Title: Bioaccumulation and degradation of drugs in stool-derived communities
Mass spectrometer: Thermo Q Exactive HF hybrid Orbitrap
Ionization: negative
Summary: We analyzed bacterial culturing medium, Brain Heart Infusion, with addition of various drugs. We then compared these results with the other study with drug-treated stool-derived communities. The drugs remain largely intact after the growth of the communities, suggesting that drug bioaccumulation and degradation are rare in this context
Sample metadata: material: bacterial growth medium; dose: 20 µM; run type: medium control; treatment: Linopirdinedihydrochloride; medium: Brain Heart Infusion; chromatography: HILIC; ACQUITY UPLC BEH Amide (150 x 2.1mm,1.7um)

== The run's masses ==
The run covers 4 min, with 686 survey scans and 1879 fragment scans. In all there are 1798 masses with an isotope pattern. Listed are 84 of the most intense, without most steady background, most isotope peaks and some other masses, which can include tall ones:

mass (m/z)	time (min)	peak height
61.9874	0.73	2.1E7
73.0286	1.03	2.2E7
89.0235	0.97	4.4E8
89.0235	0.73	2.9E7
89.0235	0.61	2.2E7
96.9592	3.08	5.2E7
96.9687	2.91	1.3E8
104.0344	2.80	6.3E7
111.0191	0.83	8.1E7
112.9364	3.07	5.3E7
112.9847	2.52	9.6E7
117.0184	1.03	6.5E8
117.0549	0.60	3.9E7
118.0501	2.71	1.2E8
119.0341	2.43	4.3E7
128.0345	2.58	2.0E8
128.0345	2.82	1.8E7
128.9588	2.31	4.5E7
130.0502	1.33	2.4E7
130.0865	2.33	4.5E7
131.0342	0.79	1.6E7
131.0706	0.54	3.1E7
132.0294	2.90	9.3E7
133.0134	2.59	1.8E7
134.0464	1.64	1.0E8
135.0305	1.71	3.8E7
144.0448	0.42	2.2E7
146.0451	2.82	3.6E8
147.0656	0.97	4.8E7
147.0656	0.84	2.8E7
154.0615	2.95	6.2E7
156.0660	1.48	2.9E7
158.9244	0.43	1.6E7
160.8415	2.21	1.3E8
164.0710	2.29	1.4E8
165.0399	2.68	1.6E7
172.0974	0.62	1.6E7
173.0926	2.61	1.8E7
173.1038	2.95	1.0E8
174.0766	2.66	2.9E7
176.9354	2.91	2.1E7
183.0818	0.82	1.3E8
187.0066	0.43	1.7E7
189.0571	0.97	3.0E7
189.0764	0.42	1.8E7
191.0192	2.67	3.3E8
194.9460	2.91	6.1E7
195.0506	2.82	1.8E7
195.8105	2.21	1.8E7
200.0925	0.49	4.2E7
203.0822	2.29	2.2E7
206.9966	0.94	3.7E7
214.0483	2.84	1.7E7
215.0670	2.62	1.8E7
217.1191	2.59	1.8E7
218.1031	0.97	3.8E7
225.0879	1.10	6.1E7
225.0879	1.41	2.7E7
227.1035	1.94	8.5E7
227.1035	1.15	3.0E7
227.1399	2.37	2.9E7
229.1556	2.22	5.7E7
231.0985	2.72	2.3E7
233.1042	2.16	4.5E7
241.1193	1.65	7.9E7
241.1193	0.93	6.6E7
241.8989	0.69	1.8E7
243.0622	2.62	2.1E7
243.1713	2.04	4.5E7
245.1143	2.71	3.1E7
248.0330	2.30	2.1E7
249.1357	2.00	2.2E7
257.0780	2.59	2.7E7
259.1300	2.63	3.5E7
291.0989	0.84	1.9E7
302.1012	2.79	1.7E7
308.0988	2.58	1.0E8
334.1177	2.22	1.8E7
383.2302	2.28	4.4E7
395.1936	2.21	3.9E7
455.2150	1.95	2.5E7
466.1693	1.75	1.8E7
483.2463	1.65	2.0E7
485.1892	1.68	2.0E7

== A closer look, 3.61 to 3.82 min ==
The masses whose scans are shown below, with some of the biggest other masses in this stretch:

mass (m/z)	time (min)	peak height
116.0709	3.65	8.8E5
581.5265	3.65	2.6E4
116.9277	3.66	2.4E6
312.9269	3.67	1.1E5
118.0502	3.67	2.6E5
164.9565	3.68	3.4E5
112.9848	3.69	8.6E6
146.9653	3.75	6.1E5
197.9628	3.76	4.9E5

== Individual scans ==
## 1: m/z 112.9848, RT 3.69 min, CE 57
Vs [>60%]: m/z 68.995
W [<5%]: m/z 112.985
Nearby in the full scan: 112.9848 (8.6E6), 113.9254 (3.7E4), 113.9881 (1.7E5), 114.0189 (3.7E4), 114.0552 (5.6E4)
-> [M-H]- of C2HF3O2, probably Trifluoroacetic acid, O=C(O)C(F)(F)F. Likely class: Carboxylic acids and derivatives. A better scan would help confirm this.
Peaks:
68.995: CF3- (loss of CO2)
112.985: precursor
Chance of each structure for C2HF3O2 [M-H]-:
0.77 Trifluoroacetic acid, O=C(O)C(F)(F)F
0.23 other

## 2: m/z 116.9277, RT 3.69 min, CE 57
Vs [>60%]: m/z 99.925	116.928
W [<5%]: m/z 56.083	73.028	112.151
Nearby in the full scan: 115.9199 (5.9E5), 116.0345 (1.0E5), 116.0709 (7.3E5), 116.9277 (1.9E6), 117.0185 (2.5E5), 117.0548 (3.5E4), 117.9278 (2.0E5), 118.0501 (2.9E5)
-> Reads as inorganic or metal-containing ion.

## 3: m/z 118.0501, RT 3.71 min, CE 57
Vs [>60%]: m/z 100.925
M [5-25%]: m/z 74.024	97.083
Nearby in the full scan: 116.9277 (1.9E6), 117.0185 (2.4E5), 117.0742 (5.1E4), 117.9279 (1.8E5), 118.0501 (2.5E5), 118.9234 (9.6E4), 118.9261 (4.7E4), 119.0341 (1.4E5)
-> Best ion formula, uncertain: C4H8NO3-.

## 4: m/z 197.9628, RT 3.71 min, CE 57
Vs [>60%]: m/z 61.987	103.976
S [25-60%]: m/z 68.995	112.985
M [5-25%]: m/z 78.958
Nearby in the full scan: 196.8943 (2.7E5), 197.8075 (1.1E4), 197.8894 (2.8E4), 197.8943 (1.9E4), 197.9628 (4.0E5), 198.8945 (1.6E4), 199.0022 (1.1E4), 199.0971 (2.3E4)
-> Probably not a sample metabolite as such: salt cluster ion, C2NO5F3Na-.

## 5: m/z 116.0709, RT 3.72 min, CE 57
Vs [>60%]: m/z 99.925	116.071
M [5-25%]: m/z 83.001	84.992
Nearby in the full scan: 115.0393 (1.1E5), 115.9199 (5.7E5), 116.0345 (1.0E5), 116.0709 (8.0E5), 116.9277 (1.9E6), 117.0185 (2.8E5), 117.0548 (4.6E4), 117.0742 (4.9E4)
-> Best ion formula, uncertain: C5H10NO2-.

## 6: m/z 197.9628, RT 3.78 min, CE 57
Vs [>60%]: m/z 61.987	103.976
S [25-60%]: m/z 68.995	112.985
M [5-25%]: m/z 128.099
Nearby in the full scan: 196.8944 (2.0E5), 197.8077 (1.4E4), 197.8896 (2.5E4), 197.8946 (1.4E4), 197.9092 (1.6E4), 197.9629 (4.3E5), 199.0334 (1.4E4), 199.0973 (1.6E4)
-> Probably not a sample metabolite as such: salt cluster ion, C2NO5F3Na-.

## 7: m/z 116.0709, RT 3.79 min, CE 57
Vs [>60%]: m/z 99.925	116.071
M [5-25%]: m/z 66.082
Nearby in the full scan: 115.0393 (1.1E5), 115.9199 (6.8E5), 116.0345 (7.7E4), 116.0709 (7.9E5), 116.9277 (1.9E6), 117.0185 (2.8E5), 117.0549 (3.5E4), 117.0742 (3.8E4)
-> Ion formula C5H10NO2-; adduct and structure open. A better scan would help confirm this. The spectrum may be mixed.

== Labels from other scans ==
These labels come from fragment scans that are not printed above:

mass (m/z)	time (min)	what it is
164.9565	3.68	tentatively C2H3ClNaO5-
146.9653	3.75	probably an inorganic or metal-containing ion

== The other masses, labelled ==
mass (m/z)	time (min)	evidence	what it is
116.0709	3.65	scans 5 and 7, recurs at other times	tentatively C5H10NO2- (perhaps background, or a peak's tail)
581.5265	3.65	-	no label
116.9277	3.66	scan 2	probably an inorganic or metal-containing ion
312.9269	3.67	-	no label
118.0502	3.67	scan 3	tentatively C4H8NO3-
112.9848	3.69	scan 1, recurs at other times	likely Trifluoroacetic acid, C2HF3O2 [M-H]-, usually a lab contaminant (perhaps background, or a peak's tail)
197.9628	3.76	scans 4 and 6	probably a salt cluster ion